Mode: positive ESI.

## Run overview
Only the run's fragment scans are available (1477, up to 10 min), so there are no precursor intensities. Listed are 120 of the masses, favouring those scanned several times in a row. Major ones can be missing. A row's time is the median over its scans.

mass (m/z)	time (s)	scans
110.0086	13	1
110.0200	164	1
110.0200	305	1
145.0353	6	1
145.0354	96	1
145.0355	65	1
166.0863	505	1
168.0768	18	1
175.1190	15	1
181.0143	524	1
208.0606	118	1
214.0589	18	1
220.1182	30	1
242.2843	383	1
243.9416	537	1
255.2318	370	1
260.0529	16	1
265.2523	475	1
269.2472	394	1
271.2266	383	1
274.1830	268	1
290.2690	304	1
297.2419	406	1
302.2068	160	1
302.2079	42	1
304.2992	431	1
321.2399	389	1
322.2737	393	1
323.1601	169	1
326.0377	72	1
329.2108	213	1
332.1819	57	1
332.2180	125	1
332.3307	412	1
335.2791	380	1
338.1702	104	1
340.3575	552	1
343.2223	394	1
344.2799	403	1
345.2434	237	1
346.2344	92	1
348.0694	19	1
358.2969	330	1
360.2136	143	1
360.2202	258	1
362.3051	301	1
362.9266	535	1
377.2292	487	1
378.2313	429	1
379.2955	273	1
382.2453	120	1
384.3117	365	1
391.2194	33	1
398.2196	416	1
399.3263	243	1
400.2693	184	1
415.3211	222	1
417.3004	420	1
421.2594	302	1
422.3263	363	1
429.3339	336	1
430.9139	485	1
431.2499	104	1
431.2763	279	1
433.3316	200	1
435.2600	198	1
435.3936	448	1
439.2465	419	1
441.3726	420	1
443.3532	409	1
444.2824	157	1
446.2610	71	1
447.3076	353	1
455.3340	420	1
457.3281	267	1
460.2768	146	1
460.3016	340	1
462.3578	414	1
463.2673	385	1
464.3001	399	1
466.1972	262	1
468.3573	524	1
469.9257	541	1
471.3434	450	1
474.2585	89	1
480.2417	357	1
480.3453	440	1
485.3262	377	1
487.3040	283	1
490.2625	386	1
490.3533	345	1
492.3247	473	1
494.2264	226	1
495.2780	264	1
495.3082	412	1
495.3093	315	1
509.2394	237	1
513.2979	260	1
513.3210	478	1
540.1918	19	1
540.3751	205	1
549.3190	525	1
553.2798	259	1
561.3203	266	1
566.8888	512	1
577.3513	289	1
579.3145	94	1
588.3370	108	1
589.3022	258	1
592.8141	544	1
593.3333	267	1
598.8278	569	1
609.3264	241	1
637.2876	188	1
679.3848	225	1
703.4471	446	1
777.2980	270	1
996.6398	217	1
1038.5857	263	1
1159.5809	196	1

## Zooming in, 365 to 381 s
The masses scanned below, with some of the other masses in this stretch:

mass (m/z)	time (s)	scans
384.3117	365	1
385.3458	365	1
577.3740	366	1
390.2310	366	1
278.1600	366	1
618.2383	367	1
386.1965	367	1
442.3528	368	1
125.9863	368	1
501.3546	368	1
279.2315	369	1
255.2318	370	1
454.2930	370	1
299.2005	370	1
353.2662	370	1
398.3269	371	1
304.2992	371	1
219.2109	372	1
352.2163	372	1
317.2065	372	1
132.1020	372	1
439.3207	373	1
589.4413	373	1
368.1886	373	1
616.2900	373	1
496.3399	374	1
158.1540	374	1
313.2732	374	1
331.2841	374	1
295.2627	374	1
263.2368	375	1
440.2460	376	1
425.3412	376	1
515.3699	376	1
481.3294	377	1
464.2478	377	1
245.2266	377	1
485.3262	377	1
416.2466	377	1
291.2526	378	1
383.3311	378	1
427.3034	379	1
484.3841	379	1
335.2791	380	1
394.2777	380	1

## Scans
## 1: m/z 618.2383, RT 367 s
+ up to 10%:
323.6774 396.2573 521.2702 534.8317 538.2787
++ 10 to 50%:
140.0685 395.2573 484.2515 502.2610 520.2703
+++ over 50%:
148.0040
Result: [M+Na]+ of C26H45NO10S2; a weak lead is 3-Sulfocholyltaurine, CC(CCC(=O)NCCS(=O)(=O)O)C1CCC2C3C(O)CC4CC(OS(=O)(=O)O)CCC4(C)C3CC(O)C12C or something close to it. Estimated probability 0.52. Class: Steroids and steroid derivatives.
Chance of each structure for C26H45NO10S2 [M+Na]+: 3-Sulfocholyltaurine, CC(CCC(=O)NCCS(=O)(=O)O)C1CCC2C3C(O)CC4CC(OS(=O)(=O)O)CCC4(C)C3CC(O)C12C (0.14); CC(CCC(=O)NCCS(=O)(=O)O)C1CCC2C3C(OS(=O)(=O)O)CC4CC(O)CCC4(C)C3CC(O)C12C (0.09); CC(CCC(=O)NCCS(=O)(=O)O)C1CCC2C3C(OS(=O)(=O)O)C(O)C4CC(O)CCC4(C)C3CCC12C (0.07); not listed (0.70)
Annotated peaks: 538.2787: C26H45NNaO7S+ (SO3 lost); 521.2702: C26H42NaO9+ (H3NOS2 lost); 520.2703: C26H43NNaO6S+ (H2O4S lost); 140.0685: C5H11NNaO2+

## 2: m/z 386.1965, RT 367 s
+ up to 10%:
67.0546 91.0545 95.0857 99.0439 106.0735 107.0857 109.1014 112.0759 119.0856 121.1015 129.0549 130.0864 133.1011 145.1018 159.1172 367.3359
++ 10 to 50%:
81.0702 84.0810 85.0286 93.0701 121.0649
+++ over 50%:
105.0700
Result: Tentative composition C22H28NO5+. Estimated probability 0.78.
Annotated peaks: 159.1172: C12H15+; 129.0549: C6H9O3+; 121.1015: C9H13+; 121.0649: C8H9O+; 119.0856: C9H11+; 109.1014: C8H13+; 107.0857: C8H11+; 105.0700: C8H9+; 99.0439: C5H7O2+; 95.0857: C7H11+; 93.0701: C7H9+; 85.0286: C4H5O2+; 81.0702: C6H9+; 67.0546: C5H7+

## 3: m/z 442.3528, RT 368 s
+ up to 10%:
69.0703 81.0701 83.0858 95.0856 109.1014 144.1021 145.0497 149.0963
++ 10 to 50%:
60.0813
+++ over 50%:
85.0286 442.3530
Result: Level 3: CAR 18:1;O | C25H47NO5 | [M+H]+.
Annotated peaks: 442.3530: C25H48NO5+ (precursor); 149.0963: C10H13O+; 145.0497: C6H9O4+; 144.1021: C7H14NO2+; 95.0856: C7H11+; 85.0286: C4H5O2+; 83.0858: C6H11+; 81.0701: C6H9+; 60.0813: C3H10N+

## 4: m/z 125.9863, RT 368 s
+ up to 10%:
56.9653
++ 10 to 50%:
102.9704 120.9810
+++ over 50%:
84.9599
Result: Reads as calcium adduct ion (CaC3H4NO2+). Estimated probability 0.65.

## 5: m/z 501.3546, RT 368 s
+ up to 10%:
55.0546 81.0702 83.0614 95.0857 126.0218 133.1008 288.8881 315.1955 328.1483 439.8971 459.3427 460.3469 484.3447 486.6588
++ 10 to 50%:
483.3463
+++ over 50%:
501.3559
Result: Tentative composition C29H50NaO5+. Estimated probability 0.68.
Chance of each structure for C29H50O5 [M+Na]+: CCC(C(C)C)C(O)C(O)C(C)C1CCC2C3CC(=O)C4(O)CC(O)CCC4(C)C3CCC12C (0.11); CC(C)C(C)C1CC1C(C)C1CCC2C3CC(O)C4(O)CC(O)CCC4(C)C3(O)C(O)CC12C (0.05); not listed (0.84)
Annotated peaks: 501.3559: C29H50NaO5+ (precursor); 483.3463: C29H48NaO4+ (H2O lost); 459.3427: C27H48NaO4+ (C2H2O lost); 133.1008: C10H13+; 95.0857: C7H11+; 81.0702: C6H9+; 55.0546: C4H7+

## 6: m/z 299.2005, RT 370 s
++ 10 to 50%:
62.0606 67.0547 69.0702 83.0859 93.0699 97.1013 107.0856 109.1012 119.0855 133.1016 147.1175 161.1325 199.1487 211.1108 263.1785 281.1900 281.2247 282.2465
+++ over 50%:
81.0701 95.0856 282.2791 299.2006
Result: Ion formula C20H27O2+; adduct and structure open. Estimated probability 1.00.
Chance of each structure: hydroxyretinoate, CC(C=CC1=C(C)C(O)CCC1(C)C)=CC=CC(C)=CC(=O)O as [M+H-H2O]+ (0.27); CC(C=CC1=CCC2CC1C2(C)C)=CC=CC(C)=CC(=O)O as [M+H]+ (0.16); CC1=C(C=CC=CC=CC=CC=CC(=O)O)C(C)(C)CCC1 as [M+H]+ (0.05); 18-hydroxyretinoate, CC(C=CC1=C(CO)CCCC1(C)C)=CC=CC(C)=CC(=O)O as [M+H-H2O]+ (0.04); CC(C=CC1=C(C)CC=CC1(C)C)=CC=CC(C)=CC(=O)O as [M+H]+ (0.04); not listed (0.44)
Annotated peaks: 299.2006: C20H27O2+ (precursor); 281.1900: C20H25O+ (H2O lost); 263.1785: C20H23+ (2 H2O lost); 211.1108: C15H15O+ (C5H12O lost); 199.1487: C15H19+ (C5H8O2 lost); 161.1325: C12H17+ (C8H10O2 lost); 147.1175: C11H15+ (C9H12O2 lost); 133.1016: C10H13+ (C10H14O2 lost); 119.0855: C9H11+ (C11H16O2 lost); 109.1012: C8H13+ (C12H14O2 lost); 107.0856: C8H11+ (C12H16O2 lost); 97.1013: C7H13+; 95.0856: C7H11+; 93.0699: C7H9+; 83.0859: C6H11+; 81.0701: C6H9+; 69.0702: C5H9+; 67.0547: C5H7+

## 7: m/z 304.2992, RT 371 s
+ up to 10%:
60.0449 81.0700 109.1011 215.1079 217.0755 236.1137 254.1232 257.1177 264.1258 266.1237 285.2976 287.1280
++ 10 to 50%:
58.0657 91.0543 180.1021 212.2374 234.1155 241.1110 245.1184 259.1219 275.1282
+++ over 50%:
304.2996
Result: Ion formula C21H38N+; adduct and structure open.

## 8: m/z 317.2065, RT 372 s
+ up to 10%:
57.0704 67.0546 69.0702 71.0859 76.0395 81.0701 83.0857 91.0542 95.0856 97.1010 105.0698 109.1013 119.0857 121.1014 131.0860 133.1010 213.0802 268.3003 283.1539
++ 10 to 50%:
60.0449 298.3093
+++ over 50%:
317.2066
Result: Tentative composition C18H30NaO3+. Estimated probability 0.59.
Annotated peaks: 317.2066: C18H30NaO3+ (precursor); 133.1010: C10H13+ (C8H17NaO3 lost); 131.0860: C10H11+; 121.1014: C9H13+ (C9H17NaO3 lost); 119.0857: C9H11+ (C9H19NaO3 lost); 109.1013: C8H13+; 105.0698: C8H9+; 97.1010: C7H13+; 95.0856: C7H11+; 91.0542: C7H7+; 83.0857: C6H11+; 81.0701: C6H9+; 71.0859: C5H11+; 69.0702: C5H9+; 67.0546: C5H7+; 57.0704: C4H9+

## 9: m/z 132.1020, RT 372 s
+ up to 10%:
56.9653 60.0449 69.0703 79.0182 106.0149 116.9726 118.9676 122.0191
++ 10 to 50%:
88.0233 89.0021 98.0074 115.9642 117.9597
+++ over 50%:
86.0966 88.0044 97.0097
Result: Ion formula C6H14NO2+; adduct and structure open. Some main peaks are unassigned, so the spectrum may be mixed.

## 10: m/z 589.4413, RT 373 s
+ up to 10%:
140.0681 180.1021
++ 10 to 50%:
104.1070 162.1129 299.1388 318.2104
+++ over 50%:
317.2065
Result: By mass alone: 104.1070 C5H14NO+. Tentative formulas, best first: C31H61N2O8+, score 0.36. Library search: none.

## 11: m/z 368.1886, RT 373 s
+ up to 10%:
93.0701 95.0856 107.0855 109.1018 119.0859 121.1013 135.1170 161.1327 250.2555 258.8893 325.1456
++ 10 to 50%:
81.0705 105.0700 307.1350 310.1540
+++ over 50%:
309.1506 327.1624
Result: Tentative composition C19H30NO4S+. The call may need more than this one scan. Estimated probability 0.59.
Annotated peaks: 327.1624: C17H27O4S+ (C2H3N lost); 325.1456: C17H25O4S+ (C2H5N lost); 309.1506: C17H25O3S+ (C2H5NO lost); 307.1350: C17H23O3S+ (C2H7NO lost); 121.1013: C9H13+; 105.0700: C8H9+; 95.0856: C7H11+; 81.0705: C6H9+

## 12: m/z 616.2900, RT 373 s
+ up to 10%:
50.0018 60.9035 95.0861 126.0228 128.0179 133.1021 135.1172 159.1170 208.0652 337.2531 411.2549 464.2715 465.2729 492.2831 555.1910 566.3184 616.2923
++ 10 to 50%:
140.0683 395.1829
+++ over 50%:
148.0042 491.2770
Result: By mass alone: 159.1170 C12H15+, 135.1172 C10H15+. Formula: undetermined. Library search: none.

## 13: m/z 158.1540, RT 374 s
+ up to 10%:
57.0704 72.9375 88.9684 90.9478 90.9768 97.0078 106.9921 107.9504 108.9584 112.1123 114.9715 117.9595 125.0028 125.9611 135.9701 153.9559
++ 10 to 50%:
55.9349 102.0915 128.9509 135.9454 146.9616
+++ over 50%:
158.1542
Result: C9H20NO+; most likely C9H19NO as [M+H]+. No structure assigned.

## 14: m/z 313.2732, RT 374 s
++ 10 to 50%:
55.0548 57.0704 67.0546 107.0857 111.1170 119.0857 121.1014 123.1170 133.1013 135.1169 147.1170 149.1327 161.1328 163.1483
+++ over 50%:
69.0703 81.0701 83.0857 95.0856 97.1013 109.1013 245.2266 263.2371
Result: Likely the lipid FA 18:1;O methyl ester (C19H36O3, [M+H]+). Estimated probability 0.75.
Annotated peaks: 263.2371: C18H31O+; 245.2266: C18H29+; 163.1483: C12H19+; 161.1328: C12H17+; 149.1327: C11H17+; 147.1170: C11H15+; 135.1169: C10H15+; 133.1013: C10H13+; 123.1170: C9H15+ (C10H22O3 lost); 121.1014: C9H13+; 119.0857: C9H11+; 111.1170: C8H15+; 109.1013: C8H13+; 107.0857: C8H11+; 97.1013: C7H13+; 95.0856: C7H11+; 83.0857: C6H11+; 81.0701: C6H9+; 69.0703: C5H9+; 67.0546: C5H7+; 57.0704: C4H9+; 55.0548: C4H7+

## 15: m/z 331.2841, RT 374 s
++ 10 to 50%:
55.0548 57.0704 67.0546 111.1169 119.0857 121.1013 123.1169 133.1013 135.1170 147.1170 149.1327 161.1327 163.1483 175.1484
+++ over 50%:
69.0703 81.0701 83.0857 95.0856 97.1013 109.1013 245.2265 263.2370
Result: C19H39O4+; most likely C19H38O4 as [M+H]+. No structure assigned. Estimated probability 0.99. Class: Fatty Acyls.
Chance of each structure for C19H38O4 [M+H]+: methyl 9,18-dihydroxyoctadecanoate, COC(=O)CCCCCCCC(O)CCCCCCCCCO (0.18); methyl 10,18-dihydroxyoctadecanoate, COC(=O)CCCCCCCCC(O)CCCCCCCCO (0.16); methyl 9,10-dihydroxyoctadecanoate, CCCCCCCCC(O)C(O)CCCCCCCC(=O)OC (0.04); not listed (0.62)
Annotated peaks: 263.2370: C18H31O+; 245.2265: C18H29+; 175.1484: C13H19+; 163.1483: C12H19+; 161.1327: C12H17+; 149.1327: C11H17+; 147.1170: C11H15+; 135.1170: C10H15+; 133.1013: C10H13+; 123.1169: C9H15+; 121.1013: C9H13+; 119.0857: C9H11+; 111.1169: C8H15+; 109.1013: C8H13+; 97.1013: C7H13+; 95.0856: C7H11+; 83.0857: C6H11+; 81.0701: C6H9+; 69.0703: C5H9+; 67.0546: C5H7+; 57.0704: C4H9+; 55.0548: C4H7+

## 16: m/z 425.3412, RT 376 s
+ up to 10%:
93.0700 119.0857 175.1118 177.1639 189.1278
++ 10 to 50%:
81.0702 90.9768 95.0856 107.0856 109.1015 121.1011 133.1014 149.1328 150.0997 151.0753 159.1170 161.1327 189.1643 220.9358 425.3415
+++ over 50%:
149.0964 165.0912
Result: C29H45O2+; most likely C29H44O2 as [M+H]+. No structure assigned. Estimated probability 0.81.
Chance of each structure: alpha-Tocotrienol, CC(C)=CCCC(C)=CCCC(C)=CCCC1(C)CCc2c(C)c(O)c(C)c(C)c2O1 as [M+H]+ (0.50); C=C(CCC=C(C)CCC=C(C)CCC=C(C)C)CCc1c(C)c(O)c(C)c(C)c1O as [M+H]+ (0.07); CC(C)=CCCC(C)=CCCC(C)=CCCC(C)(O)CCc1c(C)c(O)c(C)c(C)c1O as [M+H-H2O]+ (0.05); C=CC(=C(C)CCC=C(C)CCCC(C)C)C1(C)CCc2c(C)c(O)c(C)c(C)c2O1 as [M+H]+ (0.04); CC(C)=CCCC(C)=CCCC(C)=CCCC(C)(O)CCc1c(C)c(C)c(O)c(O)c1C as [M+H-H2O]+ (0.04); not listed (0.30)
Annotated peaks: 425.3415: C29H45O2+ (precursor); 189.1643: C14H21+; 189.1278: C13H17O+; 177.1639: C13H21+; 175.1118: C12H15O+; 165.0912: C10H13O2+; 161.1327: C12H17+; 159.1170: C12H15+; 151.0753: C9H11O2+; 149.1328: C11H17+; 149.0964: C10H13O+; 133.1014: C10H13+; 121.1011: C9H13+; 119.0857: C9H11+; 109.1015: C8H13+; 107.0856: C8H11+; 95.0856: C7H11+; 93.0700: C7H9+; 81.0702: C6H9+

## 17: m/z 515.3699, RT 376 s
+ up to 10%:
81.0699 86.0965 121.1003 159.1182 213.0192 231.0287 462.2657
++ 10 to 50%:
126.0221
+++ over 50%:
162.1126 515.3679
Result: By mass alone: 86.0965 C5H12N+, 81.0699 C6H9+. Tentative formulas, best first: C27H51N2O7+, score 0.28. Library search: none.

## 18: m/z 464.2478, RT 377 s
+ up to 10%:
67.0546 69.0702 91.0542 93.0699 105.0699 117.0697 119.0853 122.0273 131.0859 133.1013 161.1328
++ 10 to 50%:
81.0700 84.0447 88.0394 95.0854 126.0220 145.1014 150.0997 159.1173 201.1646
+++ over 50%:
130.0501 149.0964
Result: By mass alone: 161.1328 C12H17+, 159.1173 C12H15+, 145.1014 C11H13+, 131.0859 C10H11+, 130.0501 C5H8NO3+, 119.0853 C9H11+, 117.0697 C9H9+, 95.0854 C7H11+, 93.0699 C7H9+, 91.0542 C7H7+, 88.0394 C3H6NO2+, 84.0447 C4H6NO+, 81.0700 C6H9+, 67.0546 C5H7+. Tentative formulas, best first: C25H38NO5S+, score 0.18. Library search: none.

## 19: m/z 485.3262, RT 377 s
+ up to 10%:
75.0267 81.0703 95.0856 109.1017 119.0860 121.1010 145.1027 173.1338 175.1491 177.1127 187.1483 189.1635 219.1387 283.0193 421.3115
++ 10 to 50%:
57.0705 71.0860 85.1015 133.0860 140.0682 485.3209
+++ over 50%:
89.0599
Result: C30H45O5+; most likely C30H44O5 as [M+H]+. No structure assigned. Estimated probability 0.72.
Annotated peaks: 485.3209: C30H45O5+ (precursor); 421.3115: C29H41O2+ (CH2O2 + H2O lost); 219.1387: C14H19O2+; 189.1635: C14H21+; 187.1483: C14H19+; 175.1491: C13H19+; 121.1010: C9H13+; 119.0860: C9H11+; 109.1017: C8H13+; 95.0856: C7H11+; 85.1015: C6H13+; 81.0703: C6H9+; 71.0860: C5H11+; 57.0705: C4H9+

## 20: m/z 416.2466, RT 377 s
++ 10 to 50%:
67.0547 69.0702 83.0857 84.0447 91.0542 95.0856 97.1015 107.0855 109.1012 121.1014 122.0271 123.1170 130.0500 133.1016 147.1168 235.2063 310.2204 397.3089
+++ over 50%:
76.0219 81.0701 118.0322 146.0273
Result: C21H38NO5S+; most likely C21H37NO5S as [M+H]+. No structure assigned. Estimated probability 0.89. Class: Carboxylic acids and derivatives.
Annotated peaks: 310.2204: C18H32NOS+ (C3H6O4 lost); 235.2063: C16H27O+ (C5H11NO4S lost); 147.1168: C11H15+; 146.0273: C5H8NO2S+; 133.1016: C10H13+; 130.0500: C5H8NO3+; 123.1170: C9H15+; 122.0271: C3H8NO2S+; 121.1014: C9H13+; 118.0322: C4H8NOS+; 109.1012: C8H13+; 107.0855: C8H11+; 97.1015: C7H13+; 95.0856: C7H11+; 91.0542: C7H7+; 84.0447: C4H6NO+; 83.0857: C6H11+; 81.0701: C6H9+; 76.0219: C2H6NS+; 69.0702: C5H9+; 67.0547: C5H7+

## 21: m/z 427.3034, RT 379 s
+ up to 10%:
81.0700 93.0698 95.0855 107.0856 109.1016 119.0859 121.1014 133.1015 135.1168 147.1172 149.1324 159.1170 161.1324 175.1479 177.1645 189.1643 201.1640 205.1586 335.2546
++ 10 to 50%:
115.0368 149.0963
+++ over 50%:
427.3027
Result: Ion formula C22H44NaO6+; adduct and structure open. A better scan would help confirm this. Estimated probability 0.92.
Annotated peaks: 427.3027: C22H44NaO6+ (precursor); 335.2546: C19H36NaO3+ (C3H8O3 lost); 205.1586: C14H21O+; 201.1640: C15H21+; 189.1643: C14H21+; 177.1645: C13H21+; 175.1479: C13H19+; 161.1324: C12H17+; 159.1170: C12H15+; 149.1324: C11H17+; 149.0963: C10H13O+; 147.1172: C11H15+; 135.1168: C10H15+; 133.1015: C10H13+; 121.1014: C9H13+; 119.0859: C9H11+; 115.0368: C3H8NaO3+; 109.1016: C8H13+; 107.0856: C8H11+; 95.0855: C7H11+; 93.0698: C7H9+; 81.0700: C6H9+

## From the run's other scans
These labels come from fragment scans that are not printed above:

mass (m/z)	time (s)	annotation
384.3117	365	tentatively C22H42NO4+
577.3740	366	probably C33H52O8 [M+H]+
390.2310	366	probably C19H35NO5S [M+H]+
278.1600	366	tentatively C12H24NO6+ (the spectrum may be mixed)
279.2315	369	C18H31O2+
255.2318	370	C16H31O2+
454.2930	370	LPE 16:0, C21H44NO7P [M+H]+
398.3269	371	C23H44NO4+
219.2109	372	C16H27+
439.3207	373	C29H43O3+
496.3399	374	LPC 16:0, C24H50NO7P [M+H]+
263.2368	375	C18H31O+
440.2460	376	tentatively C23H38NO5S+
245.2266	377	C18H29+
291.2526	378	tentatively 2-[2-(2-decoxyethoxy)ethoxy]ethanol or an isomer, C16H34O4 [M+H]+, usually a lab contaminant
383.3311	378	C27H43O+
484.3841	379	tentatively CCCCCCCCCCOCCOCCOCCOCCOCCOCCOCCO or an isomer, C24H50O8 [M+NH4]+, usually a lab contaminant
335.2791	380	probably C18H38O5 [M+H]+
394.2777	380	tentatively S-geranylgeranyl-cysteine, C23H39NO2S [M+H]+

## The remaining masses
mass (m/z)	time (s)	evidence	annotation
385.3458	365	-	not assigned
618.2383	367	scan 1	tentatively 3-Sulfocholyltaurine or an isomer, C26H45NO10S2 [M+Na]+
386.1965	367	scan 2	tentatively C22H28NO5+
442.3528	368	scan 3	CAR 18:1;O, C25H47NO5 [M+H]+
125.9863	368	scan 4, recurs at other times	probably a calcium adduct ion (perhaps background, or a peak's tail)
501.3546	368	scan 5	tentatively C29H50NaO5+
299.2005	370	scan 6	C20H27O2+
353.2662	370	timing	probably [M+Na]+ of the molecule that gives 331.2841 (C19H38O4)
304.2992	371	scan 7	probably C21H38N+
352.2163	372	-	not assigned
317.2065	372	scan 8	tentatively C18H30NaO3+
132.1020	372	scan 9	probably C6H14NO2+ (the spectrum may be mixed)
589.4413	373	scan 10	not assigned
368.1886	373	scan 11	tentatively C19H30NO4S+
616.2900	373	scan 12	not assigned
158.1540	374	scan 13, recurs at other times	probably C9H19NO [M+H]+ (perhaps background, or a peak's tail)
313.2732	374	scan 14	likely FA 18:1;O methyl ester, C19H36O3 [M+H]+
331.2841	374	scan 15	probably C19H38O4 [M+H]+
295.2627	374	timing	probably [M+H-H2O]+ of the molecule that gives 313.2732 (likely FA 18:1;O methyl ester)
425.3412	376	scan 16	probably C29H44O2 [M+H]+
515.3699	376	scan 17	not assigned
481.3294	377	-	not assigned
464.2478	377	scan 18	not assigned
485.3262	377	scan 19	probably C30H44O5 [M+H]+
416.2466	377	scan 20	probably C21H37NO5S [M+H]+
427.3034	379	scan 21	probably C22H44NaO6+

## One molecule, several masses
- At 374 s, 2 masses probably come from one molecule, likely FA 18:1;O methyl ester (C19H36O3): 313.2732 [M+H]+ and 295.2627 [M+H-H2O]+.
- At 374 s, 2 masses probably come from one molecule, C19H38O4: 331.2841 [M+H]+ and 353.2662 [M+Na]+.